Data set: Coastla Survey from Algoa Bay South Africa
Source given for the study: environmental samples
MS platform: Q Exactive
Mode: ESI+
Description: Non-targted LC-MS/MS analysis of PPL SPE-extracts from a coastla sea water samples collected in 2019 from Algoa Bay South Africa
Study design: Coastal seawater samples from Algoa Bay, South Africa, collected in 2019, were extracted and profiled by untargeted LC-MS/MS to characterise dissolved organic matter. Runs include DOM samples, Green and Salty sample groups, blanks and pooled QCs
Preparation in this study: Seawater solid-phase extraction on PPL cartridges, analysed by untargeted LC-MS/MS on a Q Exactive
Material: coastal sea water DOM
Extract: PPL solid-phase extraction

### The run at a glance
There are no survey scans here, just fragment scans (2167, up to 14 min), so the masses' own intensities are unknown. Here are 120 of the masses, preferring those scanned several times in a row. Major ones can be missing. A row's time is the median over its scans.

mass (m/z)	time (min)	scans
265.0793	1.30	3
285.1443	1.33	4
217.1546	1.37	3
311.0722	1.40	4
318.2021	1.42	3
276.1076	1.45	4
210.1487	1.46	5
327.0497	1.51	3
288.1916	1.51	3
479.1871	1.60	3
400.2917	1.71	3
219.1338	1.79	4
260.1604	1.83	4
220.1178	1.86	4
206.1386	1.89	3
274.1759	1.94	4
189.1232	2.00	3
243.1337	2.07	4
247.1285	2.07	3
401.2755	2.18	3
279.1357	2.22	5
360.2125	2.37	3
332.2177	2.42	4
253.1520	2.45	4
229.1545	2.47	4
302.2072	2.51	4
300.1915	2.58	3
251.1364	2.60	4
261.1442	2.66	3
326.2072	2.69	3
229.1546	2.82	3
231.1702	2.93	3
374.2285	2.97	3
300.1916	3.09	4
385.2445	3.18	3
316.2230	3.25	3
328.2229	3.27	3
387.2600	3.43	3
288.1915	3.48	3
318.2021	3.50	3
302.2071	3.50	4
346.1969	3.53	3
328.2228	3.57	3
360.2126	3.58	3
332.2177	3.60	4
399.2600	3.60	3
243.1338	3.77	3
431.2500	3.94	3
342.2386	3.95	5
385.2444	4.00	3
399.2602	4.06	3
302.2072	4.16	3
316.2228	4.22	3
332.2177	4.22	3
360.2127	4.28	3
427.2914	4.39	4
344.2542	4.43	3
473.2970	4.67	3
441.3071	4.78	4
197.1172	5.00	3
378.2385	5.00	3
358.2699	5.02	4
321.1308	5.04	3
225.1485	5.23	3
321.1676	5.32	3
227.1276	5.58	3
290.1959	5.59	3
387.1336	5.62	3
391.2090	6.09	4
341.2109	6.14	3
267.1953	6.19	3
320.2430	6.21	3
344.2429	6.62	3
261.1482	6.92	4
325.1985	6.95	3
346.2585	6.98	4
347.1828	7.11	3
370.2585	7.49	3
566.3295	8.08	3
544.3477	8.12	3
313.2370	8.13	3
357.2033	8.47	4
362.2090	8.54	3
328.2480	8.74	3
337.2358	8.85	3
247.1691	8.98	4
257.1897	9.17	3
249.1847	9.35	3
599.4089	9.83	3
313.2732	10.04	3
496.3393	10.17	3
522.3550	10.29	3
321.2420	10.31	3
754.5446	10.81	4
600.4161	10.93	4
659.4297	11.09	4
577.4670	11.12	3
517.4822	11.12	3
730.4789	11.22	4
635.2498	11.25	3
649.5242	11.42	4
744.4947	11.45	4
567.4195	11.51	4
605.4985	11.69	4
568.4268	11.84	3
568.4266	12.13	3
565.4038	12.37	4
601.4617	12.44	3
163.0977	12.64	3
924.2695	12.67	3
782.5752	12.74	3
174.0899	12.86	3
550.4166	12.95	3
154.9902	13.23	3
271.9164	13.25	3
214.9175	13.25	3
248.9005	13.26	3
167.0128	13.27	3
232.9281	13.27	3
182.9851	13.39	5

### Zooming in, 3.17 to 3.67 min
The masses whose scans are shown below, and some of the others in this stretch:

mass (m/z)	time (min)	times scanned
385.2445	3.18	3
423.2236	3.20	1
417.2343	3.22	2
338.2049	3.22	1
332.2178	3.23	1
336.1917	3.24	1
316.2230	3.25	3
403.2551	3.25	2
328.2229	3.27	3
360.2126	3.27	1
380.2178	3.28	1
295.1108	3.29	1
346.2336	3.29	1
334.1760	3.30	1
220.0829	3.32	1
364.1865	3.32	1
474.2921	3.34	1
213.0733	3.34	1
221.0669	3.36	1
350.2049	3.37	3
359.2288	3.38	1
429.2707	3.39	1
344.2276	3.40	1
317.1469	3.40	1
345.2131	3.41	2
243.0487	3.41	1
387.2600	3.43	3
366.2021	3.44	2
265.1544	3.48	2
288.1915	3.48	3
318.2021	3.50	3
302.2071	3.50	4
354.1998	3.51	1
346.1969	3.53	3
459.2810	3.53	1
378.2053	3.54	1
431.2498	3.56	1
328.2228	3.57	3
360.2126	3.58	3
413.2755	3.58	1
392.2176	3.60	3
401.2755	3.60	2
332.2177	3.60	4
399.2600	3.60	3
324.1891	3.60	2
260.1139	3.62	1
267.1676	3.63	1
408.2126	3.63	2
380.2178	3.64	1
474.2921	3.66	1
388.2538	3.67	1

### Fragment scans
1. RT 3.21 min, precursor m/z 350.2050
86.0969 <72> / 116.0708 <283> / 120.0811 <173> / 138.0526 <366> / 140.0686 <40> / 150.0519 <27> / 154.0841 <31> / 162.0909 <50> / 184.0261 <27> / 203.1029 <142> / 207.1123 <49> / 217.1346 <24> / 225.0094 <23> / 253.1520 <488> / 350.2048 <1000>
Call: Ion C16H29N3NaO4+, likely [M+Na]+ of C16H29N3O4; structure open. Confidence 0.98.
Annotated peaks: 350.2048 = C16H29N3NaO4+ (precursor) | 253.1520 = C11H22N2NaO3+ (loss of C5H7NO) | 217.1346 = C13H17N2O+ | 207.1123 = C11H15N2O2+ | 203.1029 = C8H15N2O4+ | 162.0909 = C10H12NO+ | 154.0841 = C6H13NNaO2+ | 140.0686 = C5H11NNaO2+ | 138.0526 = C5H9NNaO2+ | 120.0811 = C8H10N+ | 116.0708 = C5H10NO2+ | 86.0969 = C5H12N+
Chance of each structure for C16H29N3O4 [M+Na]+: Ile-Val-Pro, CCC(C)C(N)C(=O)NC(C(=O)N1CCCC1C(=O)O)C(C)C: 0.08 | Leu-Val-Pro, CC(C)CC(N)C(=O)NC(C(=O)N1CCCC1C(=O)O)C(C)C: 0.03 | something else: 0.89

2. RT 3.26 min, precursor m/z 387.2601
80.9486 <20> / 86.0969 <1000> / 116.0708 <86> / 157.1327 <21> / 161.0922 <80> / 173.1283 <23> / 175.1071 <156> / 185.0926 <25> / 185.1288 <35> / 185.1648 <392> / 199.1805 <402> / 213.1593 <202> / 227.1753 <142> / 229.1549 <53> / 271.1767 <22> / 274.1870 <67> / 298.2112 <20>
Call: Ion C18H35N4O5+, likely [M+H]+ of C18H34N4O5; structure open. Confidence 0.96. Class: Polypeptides.
Annotated peaks: 229.1549 = C11H21N2O3+ | 227.1753 = C12H23N2O2+ | 213.1593 = C11H21N2O2+ | 199.1805 = C11H23N2O+ | 185.1648 = C10H21N2O+ | 175.1071 = C7H15N2O3+ | 161.0922 = C6H13N2O3+ | 116.0708 = C5H10NO2+ | 86.0969 = C5H12N+
Chance of each structure for C18H34N4O5 [M+H]+: CCC(C)C(NC(=O)C(N)CC(C)C)C(=O)NC(C)C(=O)NC(C)C(=O)O (in silico): 0.04 | CCC(C)C(N)C(=O)NC(CC(C)C)C(=O)NC(C)C(=O)NC(C)C(=O)O (in silico): 0.04 | CCC(C)C(N)C(=O)NC(C(=O)NC(C)C(=O)NC(C)C(=O)O)C(C)CC (in silico): 0.04 | something else: 0.88

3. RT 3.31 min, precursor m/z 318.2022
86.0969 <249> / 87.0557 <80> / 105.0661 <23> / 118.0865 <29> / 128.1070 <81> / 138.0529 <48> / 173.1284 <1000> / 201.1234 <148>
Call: Ion C14H28N3O5+, likely [M+H]+ of C14H27N3O5; structure open. Confidence 0.97. Class: Carboxylic acids and derivatives.
Annotated peaks: 201.1234 = C9H17N2O3+ | 173.1284 = C8H17N2O2+ | 128.1070 = C7H14NO+ | 87.0557 = C3H7N2O+ | 86.0969 = C5H12N+
Chance of each structure for C14H27N3O5 [M+H]+: Ser-Leu-Val, CC(C)CC(NC(=O)C(N)CO)C(=O)NC(C(=O)O)C(C)C: 0.19 | Ser-Ile-Val, CCC(C)C(NC(=O)C(N)CO)C(=O)NC(C(=O)O)C(C)C: 0.11 | something else: 0.70

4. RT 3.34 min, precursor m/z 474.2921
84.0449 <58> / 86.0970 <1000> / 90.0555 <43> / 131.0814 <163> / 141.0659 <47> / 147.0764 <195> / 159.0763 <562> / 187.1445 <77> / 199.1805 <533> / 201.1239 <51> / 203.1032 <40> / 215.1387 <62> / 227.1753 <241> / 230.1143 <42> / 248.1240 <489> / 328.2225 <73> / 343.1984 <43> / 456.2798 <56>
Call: Ion C21H40N5O7+, likely [M+H]+ of C21H39N5O7; structure open. Confidence 0.98. Class: Polypeptides.
Annotated peaks: 343.1984 = C15H27N4O5+ | 328.2225 = C16H30N3O4+ | 248.1240 = C9H18N3O5+ | 230.1143 = C9H16N3O4+ | 227.1753 = C12H23N2O2+ | 215.1387 = C10H19N2O3+ | 201.1239 = C9H17N2O3+ | 199.1805 = C11H23N2O+ | 187.1445 = C9H19N2O2+ | 159.0763 = C6H11N2O3+ | 147.0764 = C5H11N2O3+ | 141.0659 = C6H9N2O2+ | 131.0814 = C5H11N2O2+ | 90.0555 = C3H8NO2+ | 86.0970 = C5H12N+ | 84.0449 = C4H6NO+
Chance of each structure for C21H39N5O7 [M+H]+: CC(C)CC(N)C(=O)NC(CC(C)C)C(=O)NC(C(=O)NCC(=O)NC(C)C(=O)O)C(C)O (in silico): 0.13 | something else: 0.87

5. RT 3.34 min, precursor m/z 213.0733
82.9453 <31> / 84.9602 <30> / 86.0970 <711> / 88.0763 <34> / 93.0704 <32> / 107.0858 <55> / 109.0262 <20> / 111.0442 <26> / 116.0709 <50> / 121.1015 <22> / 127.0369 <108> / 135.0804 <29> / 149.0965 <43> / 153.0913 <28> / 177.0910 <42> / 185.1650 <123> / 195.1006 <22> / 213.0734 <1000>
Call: Formula: undetermined. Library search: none.

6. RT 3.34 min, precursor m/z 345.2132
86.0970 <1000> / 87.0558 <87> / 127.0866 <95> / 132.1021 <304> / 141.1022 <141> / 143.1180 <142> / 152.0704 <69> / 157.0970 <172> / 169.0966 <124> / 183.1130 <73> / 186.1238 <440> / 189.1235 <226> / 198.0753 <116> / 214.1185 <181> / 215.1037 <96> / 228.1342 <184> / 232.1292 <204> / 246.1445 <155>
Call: Ion C15H29N4O5+, likely [M+H]+ of C15H28N4O5; structure open. Confidence 0.95.
Annotated peaks: 246.1445 = C10H20N3O4+ (loss of C5H9NO) | 232.1292 = C9H18N3O4+ | 228.1342 = C10H18N3O3+ | 215.1037 = C9H15N2O4+ | 214.1185 = C9H16N3O3+ | 198.0753 = C7H10N4O3+• | 189.1235 = C8H17N2O3+ | 186.1238 = C8H16N3O2+ | 183.1130 = C9H15N2O2+ | 169.0966 = C8H13N2O2+ | 157.0970 = C7H13N2O2+ | 152.0704 = C8H10NO2+ | 143.1180 = C7H15N2O+ | 141.1022 = C7H13N2O+ | 132.1021 = C6H14NO2+ | 127.0866 = C6H11N2O+ | 87.0558 = C3H7N2O+ | 86.0970 = C5H12N+

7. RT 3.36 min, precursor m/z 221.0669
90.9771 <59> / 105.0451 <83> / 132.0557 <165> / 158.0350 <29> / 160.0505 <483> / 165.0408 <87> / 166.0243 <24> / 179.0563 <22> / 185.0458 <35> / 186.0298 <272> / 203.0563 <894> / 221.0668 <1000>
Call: Putatively 6-propionylpteridine-2,4(1H,3H)-dione (C9H8N4O3, [M+H]+): CCC(=O)c1cnc2[nH]c(=O)[nH]c(=O)c2n1. Class: Organoheterocyclic compounds / Pteridines and derivatives.
Annotated peaks: 221.0668 = C9H9N4O3+ (precursor) | 203.0563 = C9H7N4O2+ (loss of H2O) | 185.0458 = C9H5N4O+ (loss of 2 H2O) | 179.0563 = C7H7N4O2+ (loss of C2H2O) | 166.0243 = C6H4N3O3+ (loss of C3H5N) | 165.0408 = C6H5N4O2+ (loss of C3H4O) | 160.0505 = C8H6N3O+ (loss of CH3NO2) | 132.0557 = C7H6N3+ (loss of C2H3NO3) | 105.0451 = C6H5N2+

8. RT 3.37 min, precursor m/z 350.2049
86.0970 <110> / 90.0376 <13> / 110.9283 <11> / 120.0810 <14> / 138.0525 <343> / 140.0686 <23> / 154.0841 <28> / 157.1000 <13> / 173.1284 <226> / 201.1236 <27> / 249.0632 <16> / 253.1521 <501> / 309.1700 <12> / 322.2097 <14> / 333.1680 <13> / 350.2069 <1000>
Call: Ion C16H29N3NaO4+, likely [M+Na]+ of C16H29N3O4; structure open. Confidence 0.70.
Annotated peaks: 350.2069 = C16H29N3NaO4+ (precursor) | 253.1521 = C11H22N2NaO3+ (loss of C5H7NO) | 201.1236 = C9H17N2O3+ | 173.1284 = C8H17N2O2+ | 154.0841 = C6H13NNaO2+ | 140.0686 = C5H11NNaO2+ | 138.0525 = C5H9NNaO2+ | 86.0970 = C5H12N+

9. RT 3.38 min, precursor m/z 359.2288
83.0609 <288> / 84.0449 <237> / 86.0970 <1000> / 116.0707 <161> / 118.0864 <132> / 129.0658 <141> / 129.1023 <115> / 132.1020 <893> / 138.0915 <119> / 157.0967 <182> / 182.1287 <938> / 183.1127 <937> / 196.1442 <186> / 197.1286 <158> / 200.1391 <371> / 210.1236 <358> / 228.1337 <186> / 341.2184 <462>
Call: Ion C16H31N4O5+, likely [M+H]+ of C16H30N4O5; structure open. Confidence 0.98.
Annotated peaks: 341.2184 = C16H29N4O4+ (loss of H2O) | 228.1337 = C10H18N3O3+ | 210.1236 = C10H16N3O2+ | 200.1391 = C9H18N3O2+ | 197.1286 = C10H17N2O2+ | 196.1442 = C10H18N3O+ | 183.1127 = C9H15N2O2+ | 182.1287 = C9H16N3O+ | 157.0967 = C7H13N2O2+ | 138.0915 = C8H12NO+ | 132.1020 = C6H14NO2+ | 129.1023 = C6H13N2O+ | 129.0658 = C5H9N2O2+ | 118.0864 = C5H12NO2+ | 116.0707 = C5H10NO2+ | 86.0970 = C5H12N+ | 84.0449 = C4H6NO+ | 83.0609 = C4H7N2+

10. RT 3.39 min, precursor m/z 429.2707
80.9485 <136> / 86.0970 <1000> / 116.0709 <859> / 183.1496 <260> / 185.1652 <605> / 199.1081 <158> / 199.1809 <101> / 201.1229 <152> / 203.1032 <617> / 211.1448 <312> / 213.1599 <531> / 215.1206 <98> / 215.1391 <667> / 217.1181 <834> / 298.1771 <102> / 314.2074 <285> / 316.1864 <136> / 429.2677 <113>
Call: The ion is C20H37N4O6+. Confidence 0.99.
Annotated peaks: 429.2677 = C20H37N4O6+ (precursor) | 316.1864 = C14H26N3O5+ | 314.2074 = C15H28N3O4+ | 298.1771 = C14H24N3O4+ | 217.1181 = C9H17N2O4+ | 215.1391 = C10H19N2O3+ | 213.1599 = C11H21N2O2+ | 211.1448 = C11H19N2O2+ | 203.1032 = C8H15N2O4+ | 201.1229 = C9H17N2O3+ | 199.1809 = C11H23N2O+ | 199.1081 = C9H15N2O3+ | 185.1652 = C10H21N2O+ | 183.1496 = C10H19N2O+ | 116.0709 = C5H10NO2+ | 86.0970 = C5H12N+

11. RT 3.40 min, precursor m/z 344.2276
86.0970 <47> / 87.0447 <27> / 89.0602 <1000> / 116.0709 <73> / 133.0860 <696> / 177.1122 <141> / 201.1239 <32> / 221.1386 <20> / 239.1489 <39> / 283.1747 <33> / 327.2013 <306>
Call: [M+NH4]+ of C14H30O8: heptaethylene glycol, OCCOCCOCCOCCOCCOCCOCCO. Confidence 0.96. Class: Organooxygen compounds.
Annotated peaks: 327.2013 = C14H31O8+ (loss of NH3) | 177.1122 = C8H17O4+ | 133.0860 = C6H13O3+ | 89.0602 = C4H9O2+
Chance of each structure for C14H30O8 [M+NH4]+: heptaethylene glycol, OCCOCCOCCOCCOCCOCCOCCO: 0.96 | something else: 0.04

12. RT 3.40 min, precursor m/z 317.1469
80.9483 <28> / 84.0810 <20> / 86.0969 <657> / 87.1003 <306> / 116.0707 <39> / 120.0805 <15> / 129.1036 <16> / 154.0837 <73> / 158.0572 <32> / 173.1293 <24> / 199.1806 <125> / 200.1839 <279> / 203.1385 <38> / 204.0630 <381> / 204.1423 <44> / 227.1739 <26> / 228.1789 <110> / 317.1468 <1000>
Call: [M+Na]+ of C15H22N2O4; a weak lead is H-Leu-Tyr-OH, CC(C)CC(N)C(=O)NC(Cc1ccc(O)cc1)C(=O)O or something close to it. Confidence 0.62. Class: Carboxylic acids and derivatives.
Annotated peaks: 317.1468 = C15H22N2NaO4+ (precursor) | 204.0630 = C9H11NNaO3+ | 203.1385 = C9H19N2O3+ | 158.0572 = C8H9NNaO+ | 154.0837 = C6H13NNaO2+ | 116.0707 = C5H10NO2+ | 86.0969 = C5H12N+
Chance of each structure for C15H22N2O4 [M+Na]+: H-Leu-Tyr-OH, CC(C)CC(N)C(=O)NC(Cc1ccc(O)cc1)C(=O)O: 0.18 | Ile-Tyr, CCC(C)C(N)C(=O)NC(Cc1ccc(O)cc1)C(=O)O: 0.18 | H-Tyr-Leu-OH, CC(C)CC(NC(=O)C(N)Cc1ccc(O)cc1)C(=O)O: 0.10 | H-Tyr-Ile-OH, CCC(C)C(NC(=O)C(N)Cc1ccc(O)cc1)C(=O)O: 0.05 | something else: 0.49

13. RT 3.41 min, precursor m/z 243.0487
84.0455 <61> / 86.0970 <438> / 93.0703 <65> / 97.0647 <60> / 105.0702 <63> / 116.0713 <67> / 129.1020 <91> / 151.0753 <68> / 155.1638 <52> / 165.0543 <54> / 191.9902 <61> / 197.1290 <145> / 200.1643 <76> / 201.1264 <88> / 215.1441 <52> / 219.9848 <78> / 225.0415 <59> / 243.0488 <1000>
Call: Elutes with scan 7, and the two masses fit one molecule, C9H8N4O3, as [M+H]+ there and [M+Na]+ here. So this ion is probably C9H8N4NaO3+.

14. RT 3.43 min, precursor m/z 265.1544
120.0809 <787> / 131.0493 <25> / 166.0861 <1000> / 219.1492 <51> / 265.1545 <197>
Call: [M+H]+ of C14H20N2O3; a weak lead is 2-(5-aminopentanoylamino)-3-phenylpropanoic acid, NCCCCC(=O)NC(Cc1ccccc1)C(=O)O or something close to it. Confidence 0.51. Class: Carboxylic acids and derivatives.
Annotated peaks: 265.1545 = C14H21N2O3+ (precursor) | 219.1492 = C13H19N2O+ (loss of CH2O2) | 166.0861 = C9H12NO2+ (loss of C5H9NO) | 120.0809 = C8H10N+
Chance of each structure for C14H20N2O3 [M+H]+: 2-(5-aminopentanoylamino)-3-phenylpropanoic acid, NCCCCC(=O)NC(Cc1ccccc1)C(=O)O: 0.24 | 2-(4-aminopentanoylamino)-3-phenylpropanoic acid, CC(N)CCC(=O)NC(Cc1ccccc1)C(=O)O: 0.11 | 2-[(4-amino-2-methylbutanoyl)amino]-3-phenylpropanoic acid, CC(CCN)C(=O)NC(Cc1ccccc1)C(=O)O: 0.04 | something else: 0.61

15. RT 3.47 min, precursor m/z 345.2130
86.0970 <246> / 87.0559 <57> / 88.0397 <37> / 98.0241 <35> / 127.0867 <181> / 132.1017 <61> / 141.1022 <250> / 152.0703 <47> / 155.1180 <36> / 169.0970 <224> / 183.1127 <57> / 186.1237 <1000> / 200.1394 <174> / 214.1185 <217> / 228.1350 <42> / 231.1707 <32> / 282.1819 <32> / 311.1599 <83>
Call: Ion C15H29N4O5+, likely [M+H]+ of C15H28N4O5; structure open. Confidence 0.98.
Annotated peaks: 228.1350 = C10H18N3O3+ | 214.1185 = C9H16N3O3+ | 200.1394 = C9H18N3O2+ | 186.1237 = C8H16N3O2+ | 183.1127 = C9H15N2O2+ | 169.0970 = C8H13N2O2+ | 152.0703 = C8H10NO2+ | 141.1022 = C7H13N2O+ | 132.1017 = C6H14NO2+ | 127.0867 = C6H11N2O+ | 87.0559 = C3H7N2O+ | 86.0970 = C5H12N+

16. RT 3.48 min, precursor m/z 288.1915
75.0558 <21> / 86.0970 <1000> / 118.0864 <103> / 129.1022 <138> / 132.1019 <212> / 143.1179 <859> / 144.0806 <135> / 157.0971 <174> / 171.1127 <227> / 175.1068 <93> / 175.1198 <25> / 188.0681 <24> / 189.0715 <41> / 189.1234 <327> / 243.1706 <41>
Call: Ion C13H26N3O4+, likely [M+H]+ of C13H25N3O4; structure open. Confidence 0.96.
Annotated peaks: 243.1706 = C12H23N2O3+ (loss of CH3NO) | 189.1234 = C8H17N2O3+ (loss of C5H9NO) | 171.1127 = C8H15N2O2+ | 157.0971 = C7H13N2O2+ | 144.0806 = C10H10N+ | 143.1179 = C7H15N2O+ | 132.1019 = C6H14NO2+ | 129.1022 = C6H13N2O+ | 118.0864 = C5H12NO2+ | 86.0970 = C5H12N+
Chance of each structure for C13H25N3O4 [M+H]+: Gly-Val-Leu, CC(C)CC(NC(=O)C(NC(=O)CN)C(C)C)C(=O)O: 0.10 | Gly-Leu-Val, CC(C)CC(NC(=O)CN)C(=O)NC(C(=O)O)C(C)C: 0.08 | Leu-Gly-Val, CC(C)CC(N)C(=O)NCC(=O)NC(C(=O)O)C(C)C: 0.07 | Gly-Ile-Val, CCC(C)C(NC(=O)CN)C(=O)NC(C(=O)O)C(C)C: 0.06 | Gly-Val-Ile, CCC(C)C(NC(=O)C(NC(=O)CN)C(C)C)C(=O)O: 0.05 | something else: 0.64

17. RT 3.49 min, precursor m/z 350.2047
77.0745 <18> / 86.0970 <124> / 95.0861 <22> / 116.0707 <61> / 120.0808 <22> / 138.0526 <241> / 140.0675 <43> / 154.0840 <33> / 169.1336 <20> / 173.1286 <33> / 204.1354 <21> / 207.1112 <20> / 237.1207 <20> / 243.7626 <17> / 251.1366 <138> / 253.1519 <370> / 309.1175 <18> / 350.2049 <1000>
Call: Ion C16H29N3NaO4+, likely [M+Na]+ of C16H29N3O4; structure open. Confidence 0.96.
Annotated peaks: 350.2049 = C16H29N3NaO4+ (precursor) | 253.1519 = C11H22N2NaO3+ (loss of C5H7NO) | 251.1366 = C11H20N2NaO3+ (loss of C5H9NO) | 237.1207 = C10H18N2NaO3+ | 207.1112 = C9H16N2NaO2+ | 173.1286 = C8H17N2O2+ | 169.1336 = C9H17N2O+ | 154.0840 = C6H13NNaO2+ | 138.0526 = C5H9NNaO2+ | 120.0808 = C8H10N+ | 116.0707 = C5H10NO2+ | 95.0861 = C7H11+ | 86.0970 = C5H12N+

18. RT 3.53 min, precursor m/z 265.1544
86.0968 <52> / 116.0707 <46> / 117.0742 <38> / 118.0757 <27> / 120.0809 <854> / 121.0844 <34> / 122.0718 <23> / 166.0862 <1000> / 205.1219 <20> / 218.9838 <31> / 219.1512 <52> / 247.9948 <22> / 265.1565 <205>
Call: Ion C14H21N2O3+, likely [M+H]+ of C14H20N2O3; structure open. Confidence 0.98. Class: Carboxylic acids and derivatives.
Annotated peaks: 265.1565 = C14H21N2O3+ (precursor) | 166.0862 = C9H12NO2+ (loss of C5H9NO) | 120.0809 = C8H10N+ | 116.0707 = C5H10NO2+ | 86.0968 = C5H12N+

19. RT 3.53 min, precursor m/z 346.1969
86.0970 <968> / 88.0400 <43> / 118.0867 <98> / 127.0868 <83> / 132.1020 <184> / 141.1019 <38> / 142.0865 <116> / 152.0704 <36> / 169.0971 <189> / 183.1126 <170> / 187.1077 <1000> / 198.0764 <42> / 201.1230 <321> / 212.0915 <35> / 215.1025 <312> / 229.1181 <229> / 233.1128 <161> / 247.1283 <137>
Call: Ion C15H28N3O6+, likely [M+H]+ of C15H27N3O6; structure open. Confidence 0.99. Class: Polypeptides.
Annotated peaks: 247.1283 = C10H19N2O5+ (loss of C5H9NO) | 233.1128 = C9H17N2O5+ | 229.1181 = C10H17N2O4+ | 215.1025 = C9H15N2O4+ | 201.1230 = C9H17N2O3+ | 198.0764 = C9H12NO4+ | 187.1077 = C8H15N2O3+ | 183.1126 = C9H15N2O2+ | 169.0971 = C8H13N2O2+ | 142.0865 = C7H12NO2+ | 132.1020 = C6H14NO2+ | 127.0868 = C6H11N2O+ | 118.0867 = C5H12NO2+ | 88.0400 = C3H6NO2+ | 86.0970 = C5H12N+
Chance of each structure for C15H27N3O6 [M+H]+: Val-Asp-Ile, CCC(C)C(NC(=O)C(CC(=O)O)NC(=O)C(N)C(C)C)C(=O)O: 0.06 | Asp-Val-Ile, CCC(C)C(NC(=O)C(NC(=O)C(N)CC(=O)O)C(C)C)C(=O)O: 0.04 | Leu-Asp-Val, CC(C)CC(N)C(=O)NC(CC(=O)O)C(=O)NC(C(=O)O)C(C)C: 0.04 | Val-Asp-Leu, CC(C)CC(NC(=O)C(CC(=O)O)NC(=O)C(N)C(C)C)C(=O)O: 0.03 | Asp-Val-Leu, CC(C)CC(NC(=O)C(NC(=O)C(N)CC(=O)O)C(C)C)C(=O)O: 0.03 | something else: 0.80

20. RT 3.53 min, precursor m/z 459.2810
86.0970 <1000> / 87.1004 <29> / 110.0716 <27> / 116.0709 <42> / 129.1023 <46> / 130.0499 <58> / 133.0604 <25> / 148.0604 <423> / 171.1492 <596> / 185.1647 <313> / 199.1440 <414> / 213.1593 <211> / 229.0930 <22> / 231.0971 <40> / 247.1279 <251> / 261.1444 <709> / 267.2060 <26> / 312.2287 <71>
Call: Ion C21H39N4O7+, likely [M+H]+ of C21H38N4O7; structure open. Confidence 0.99. Class: Polypeptides.
Annotated peaks: 312.2287 = C16H30N3O3+ | 261.1444 = C11H21N2O5+ | 213.1593 = C11H21N2O2+ | 199.1440 = C10H19N2O2+ | 185.1647 = C10H21N2O+ | 171.1492 = C9H19N2O+ | 148.0604 = C5H10NO4+ | 130.0499 = C5H8NO3+ | 129.1023 = C6H13N2O+ | 116.0709 = C5H10NO2+ | 86.0970 = C5H12N+
Chance of each structure for C21H38N4O7 [M+H]+: CCC(C)C(NC(=O)C(NC(=O)C(N)C(C)C)C(C)C)C(=O)NC(CCC(=O)O)C(=O)O: 0.14 | CC(C)CC(NC(=O)C(NC(=O)C(N)C(C)C)C(C)C)C(=O)NC(CCC(=O)O)C(=O)O (in silico): 0.04 | something else: 0.82

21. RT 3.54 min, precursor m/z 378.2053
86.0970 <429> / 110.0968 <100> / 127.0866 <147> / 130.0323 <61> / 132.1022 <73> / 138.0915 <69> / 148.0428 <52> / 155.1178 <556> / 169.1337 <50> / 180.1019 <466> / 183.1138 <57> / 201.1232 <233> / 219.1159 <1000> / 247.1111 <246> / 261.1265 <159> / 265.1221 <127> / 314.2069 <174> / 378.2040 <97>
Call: Ion C16H32N3O5S+, likely [M+H]+ of C16H31N3O5S; structure open. Confidence 0.99.
Annotated peaks: 378.2040 = C16H32N3O5S+ (precursor) | 314.2069 = C15H28N3O4+ (loss of CH4OS) | 265.1221 = C10H21N2O4S+ | 261.1265 = C11H21N2O3S+ | 247.1111 = C10H19N2O3S+ | 219.1159 = C9H19N2O2S+ | 201.1232 = C9H17N2O3+ | 183.1138 = C9H15N2O2+ | 180.1019 = C10H14NO2+ | 169.1337 = C9H17N2O+ | 155.1178 = C8H15N2O+ | 148.0428 = C5H10NO2S+ | 138.0915 = C8H12NO+ | 132.1022 = C6H14NO2+ | 130.0323 = C5H8NOS+ | 127.0866 = C6H11N2O+ | 110.0968 = C7H12N+ | 86.0970 = C5H12N+
Chance of each structure for C16H31N3O5S [M+H]+: CCC(C)C(NC(=O)C(CCS(C)=O)NC(=O)C(N)C(C)C)C(=O)O (in silico): 0.05 | CCC(C)C(NC(=O)C(NC(=O)C(N)CCS(C)=O)C(C)C)C(=O)O (in silico): 0.03 | CC(C)CC(NC(=O)C(CCS(C)=O)NC(=O)C(N)C(C)C)C(=O)O (in silico): 0.03 | something else: 0.89

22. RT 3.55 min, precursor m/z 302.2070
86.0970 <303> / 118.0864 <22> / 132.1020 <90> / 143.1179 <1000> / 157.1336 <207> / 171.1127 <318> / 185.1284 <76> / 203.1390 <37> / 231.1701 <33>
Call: Ion C14H28N3O4+, likely [M+H]+ of C14H27N3O4; structure open. Confidence 1.00.
Annotated peaks: 185.1284 = C9H17N2O2+ | 171.1127 = C8H15N2O2+ | 157.1336 = C8H17N2O+ | 143.1179 = C7H15N2O+ | 132.1020 = C6H14NO2+ | 86.0970 = C5H12N+
Chance of each structure for C14H27N3O4 [M+H]+: Ala-Val-Leu, CC(C)CC(NC(=O)C(NC(=O)C(C)N)C(C)C)C(=O)O: 0.09 | Ala-Val-Ile, CCC(C)C(NC(=O)C(NC(=O)C(C)N)C(C)C)C(=O)O: 0.06 | something else: 0.85

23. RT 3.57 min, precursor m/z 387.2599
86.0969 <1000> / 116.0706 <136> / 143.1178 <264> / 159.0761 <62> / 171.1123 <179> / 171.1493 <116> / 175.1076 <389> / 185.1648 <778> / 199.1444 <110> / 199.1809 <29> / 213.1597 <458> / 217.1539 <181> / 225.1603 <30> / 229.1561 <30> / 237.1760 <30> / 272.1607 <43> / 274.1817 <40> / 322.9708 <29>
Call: Ion C18H35N4O5+, likely [M+H]+ of C18H34N4O5; structure open. Confidence 0.99.
Annotated peaks: 272.1607 = C12H22N3O4+ | 213.1597 = C11H21N2O2+ | 199.1444 = C10H19N2O2+ | 185.1648 = C10H21N2O+ | 175.1076 = C7H15N2O3+ | 171.1493 = C9H19N2O+ | 171.1123 = C8H15N2O2+ | 159.0761 = C6H11N2O3+ | 143.1178 = C7H15N2O+ | 116.0706 = C5H10NO2+ | 86.0969 = C5H12N+

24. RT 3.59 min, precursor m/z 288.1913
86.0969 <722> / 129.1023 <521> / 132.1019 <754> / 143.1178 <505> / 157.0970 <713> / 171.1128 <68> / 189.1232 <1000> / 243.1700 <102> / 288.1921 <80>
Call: Ion C13H26N3O4+, likely [M+H]+ of C13H25N3O4; structure open. Confidence 1.00. Class: Polypeptides.
Annotated peaks: 288.1921 = C13H26N3O4+ (precursor) | 243.1700 = C12H23N2O3+ (loss of CH3NO) | 189.1232 = C8H17N2O3+ (loss of C5H9NO) | 171.1128 = C8H15N2O2+ | 157.0970 = C7H13N2O2+ | 143.1178 = C7H15N2O+ | 132.1019 = C6H14NO2+ | 129.1023 = C6H13N2O+ | 86.0969 = C5H12N+
Chance of each structure for C13H25N3O4 [M+H]+: Val-Gly-Leu, CC(C)CC(NC(=O)CNC(=O)C(N)C(C)C)C(=O)O: 0.23 | Val-Gly-Ile, CCC(C)C(NC(=O)CNC(=O)C(N)C(C)C)C(=O)O: 0.16 | something else: 0.61

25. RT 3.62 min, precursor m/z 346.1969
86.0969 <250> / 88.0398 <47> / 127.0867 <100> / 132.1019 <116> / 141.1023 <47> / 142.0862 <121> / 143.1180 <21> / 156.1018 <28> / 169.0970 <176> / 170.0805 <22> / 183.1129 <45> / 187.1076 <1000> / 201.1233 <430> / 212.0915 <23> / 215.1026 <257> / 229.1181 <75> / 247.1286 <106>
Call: Ion C15H28N3O6+, likely [M+H]+ of C15H27N3O6; structure open. Confidence 1.00. Class: Polypeptides.
Annotated peaks: 247.1286 = C10H19N2O5+ (loss of C5H9NO) | 229.1181 = C10H17N2O4+ | 215.1026 = C9H15N2O4+ | 201.1233 = C9H17N2O3+ | 187.1076 = C8H15N2O3+ | 183.1129 = C9H15N2O2+ | 169.0970 = C8H13N2O2+ | 142.0862 = C7H12NO2+ | 141.1023 = C7H13N2O+ | 132.1019 = C6H14NO2+ | 127.0867 = C6H11N2O+ | 88.0398 = C3H6NO2+ | 86.0969 = C5H12N+
Chance of each structure for C15H27N3O6 [M+H]+: Val-Asp-Ile, CCC(C)C(NC(=O)C(CC(=O)O)NC(=O)C(N)C(C)C)C(=O)O: 0.06 | Asp-Val-Ile, CCC(C)C(NC(=O)C(NC(=O)C(N)CC(=O)O)C(C)C)C(=O)O: 0.04 | Leu-Asp-Val, CC(C)CC(N)C(=O)NC(CC(=O)O)C(=O)NC(C(=O)O)C(C)C: 0.04 | Val-Asp-Leu, CC(C)CC(NC(=O)C(CC(=O)O)NC(=O)C(N)C(C)C)C(=O)O: 0.03 | Asp-Val-Leu, CC(C)CC(NC(=O)C(NC(=O)C(N)CC(=O)O)C(C)C)C(=O)O: 0.03 | something else: 0.80

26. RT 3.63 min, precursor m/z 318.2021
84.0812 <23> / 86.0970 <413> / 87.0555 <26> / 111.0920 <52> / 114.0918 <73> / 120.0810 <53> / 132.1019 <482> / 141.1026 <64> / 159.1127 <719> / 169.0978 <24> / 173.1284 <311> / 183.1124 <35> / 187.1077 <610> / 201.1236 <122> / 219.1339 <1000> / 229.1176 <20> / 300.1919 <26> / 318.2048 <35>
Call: Ion C14H28N3O5+, likely [M+H]+ of C14H27N3O5; structure open. Confidence 1.00. Class: Polypeptides.
Annotated peaks: 318.2048 = C14H28N3O5+ (precursor) | 219.1339 = C9H19N2O4+ (loss of C5H9NO) | 201.1236 = C9H17N2O3+ | 187.1077 = C8H15N2O3+ | 173.1284 = C8H17N2O2+ | 159.1127 = C7H15N2O2+ | 141.1026 = C7H13N2O+ | 132.1019 = C6H14NO2+ | 120.0810 = C8H10N+ | 114.0918 = C6H12NO+ | 111.0920 = C6H11N2+ | 86.0970 = C5H12N+

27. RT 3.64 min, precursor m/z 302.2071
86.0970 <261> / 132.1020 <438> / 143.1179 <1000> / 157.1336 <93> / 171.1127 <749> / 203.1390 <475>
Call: Ion C14H28N3O4+, likely [M+H]+ of C14H27N3O4; structure open. Confidence 1.00. Class: Polypeptides.
Annotated peaks: 203.1390 = C9H19N2O3+ (loss of C5H9NO) | 171.1127 = C8H15N2O2+ | 157.1336 = C8H17N2O+ | 143.1179 = C7H15N2O+ | 132.1020 = C6H14NO2+ | 86.0970 = C5H12N+
Chance of each structure for C14H27N3O4 [M+H]+: Val-Ala-Ile, CCC(C)C(NC(=O)C(C)NC(=O)C(N)C(C)C)C(=O)O: 0.12 | Val-Ala-Leu, CC(C)CC(NC(=O)C(C)NC(=O)C(N)C(C)C)C(=O)O: 0.09 | something else: 0.79

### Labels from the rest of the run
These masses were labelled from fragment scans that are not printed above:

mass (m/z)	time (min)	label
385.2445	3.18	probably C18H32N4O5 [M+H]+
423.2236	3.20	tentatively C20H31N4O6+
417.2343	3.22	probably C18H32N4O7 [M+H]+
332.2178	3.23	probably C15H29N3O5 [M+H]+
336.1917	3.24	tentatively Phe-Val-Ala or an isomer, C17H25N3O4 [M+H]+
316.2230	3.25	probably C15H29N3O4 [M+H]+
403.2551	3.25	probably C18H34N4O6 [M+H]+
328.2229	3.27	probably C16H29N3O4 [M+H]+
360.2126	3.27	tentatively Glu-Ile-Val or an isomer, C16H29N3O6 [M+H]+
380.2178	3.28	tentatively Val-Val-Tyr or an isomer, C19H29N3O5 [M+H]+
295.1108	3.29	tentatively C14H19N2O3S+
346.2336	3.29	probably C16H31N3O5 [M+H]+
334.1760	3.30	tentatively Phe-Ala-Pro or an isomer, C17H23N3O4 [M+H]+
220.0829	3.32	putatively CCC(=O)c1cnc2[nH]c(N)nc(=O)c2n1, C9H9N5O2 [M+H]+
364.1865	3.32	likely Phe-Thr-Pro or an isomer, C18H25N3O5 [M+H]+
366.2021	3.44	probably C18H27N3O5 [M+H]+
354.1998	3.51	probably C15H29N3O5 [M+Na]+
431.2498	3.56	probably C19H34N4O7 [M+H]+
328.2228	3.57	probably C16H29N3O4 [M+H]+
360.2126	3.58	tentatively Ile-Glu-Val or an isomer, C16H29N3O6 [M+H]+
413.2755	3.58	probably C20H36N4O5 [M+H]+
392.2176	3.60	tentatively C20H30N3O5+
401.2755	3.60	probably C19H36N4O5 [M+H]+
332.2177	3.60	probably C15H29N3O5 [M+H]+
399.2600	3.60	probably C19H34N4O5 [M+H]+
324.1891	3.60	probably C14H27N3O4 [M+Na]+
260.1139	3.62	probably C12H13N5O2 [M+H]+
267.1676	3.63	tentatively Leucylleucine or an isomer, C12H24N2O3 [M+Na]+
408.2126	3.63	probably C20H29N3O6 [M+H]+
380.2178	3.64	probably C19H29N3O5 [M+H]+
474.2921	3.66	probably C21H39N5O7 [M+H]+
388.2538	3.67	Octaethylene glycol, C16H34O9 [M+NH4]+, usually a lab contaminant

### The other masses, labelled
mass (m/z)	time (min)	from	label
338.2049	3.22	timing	probably [M+Na]+ of the molecule that gives 316.2230 (C15H29N3O4)
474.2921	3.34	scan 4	probably C21H39N5O7 [M+H]+
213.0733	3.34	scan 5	not assigned
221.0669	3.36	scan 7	putatively 6-propionylpteridine-2,4(1H,3H)-dione, C9H8N4O3 [M+H]+
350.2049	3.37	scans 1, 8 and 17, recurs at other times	probably C16H29N3O4 [M+Na]+ (perhaps background, or a peak's tail)
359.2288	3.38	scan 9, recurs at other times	probably C16H30N4O5 [M+H]+ (perhaps background, or a peak's tail)
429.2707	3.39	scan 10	C20H37N4O6+
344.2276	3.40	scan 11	heptaethylene glycol, C14H30O8 [M+NH4]+, usually a lab contaminant
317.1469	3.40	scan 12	tentatively H-Leu-Tyr-OH or an isomer, C15H22N2O4 [M+Na]+
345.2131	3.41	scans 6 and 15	probably C15H28N4O5 [M+H]+
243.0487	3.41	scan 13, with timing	probably [M+Na]+ of the molecule that gives 221.0669 (putatively 6-propionylpteridine-2,4(1H,3H)-dione)
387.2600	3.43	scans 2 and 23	probably C18H34N4O5 [M+H]+
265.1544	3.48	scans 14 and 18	tentatively 2-(5-aminopentanoylamino)-3-phenylpropanoic acid or an isomer, C14H20N2O3 [M+H]+
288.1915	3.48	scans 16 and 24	probably C13H25N3O4 [M+H]+
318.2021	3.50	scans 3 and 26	probably C14H27N3O5 [M+H]+
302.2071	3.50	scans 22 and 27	probably C14H27N3O4 [M+H]+
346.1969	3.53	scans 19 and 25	probably C15H27N3O6 [M+H]+
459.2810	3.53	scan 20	probably C21H38N4O7 [M+H]+
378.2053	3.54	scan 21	probably C16H31N3O5S [M+H]+

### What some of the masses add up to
- At 3.25 min, 2 masses probably come from one molecule, C15H29N3O4: 316.2230 [M+H]+ and 338.2049 [M+Na]+.
- At 3.36 min, 2 masses probably come from one molecule, putatively 6-propionylpteridine-2,4(1H,3H)-dione (C9H8N4O3): 221.0669 [M+H]+ and 243.0487 [M+Na]+.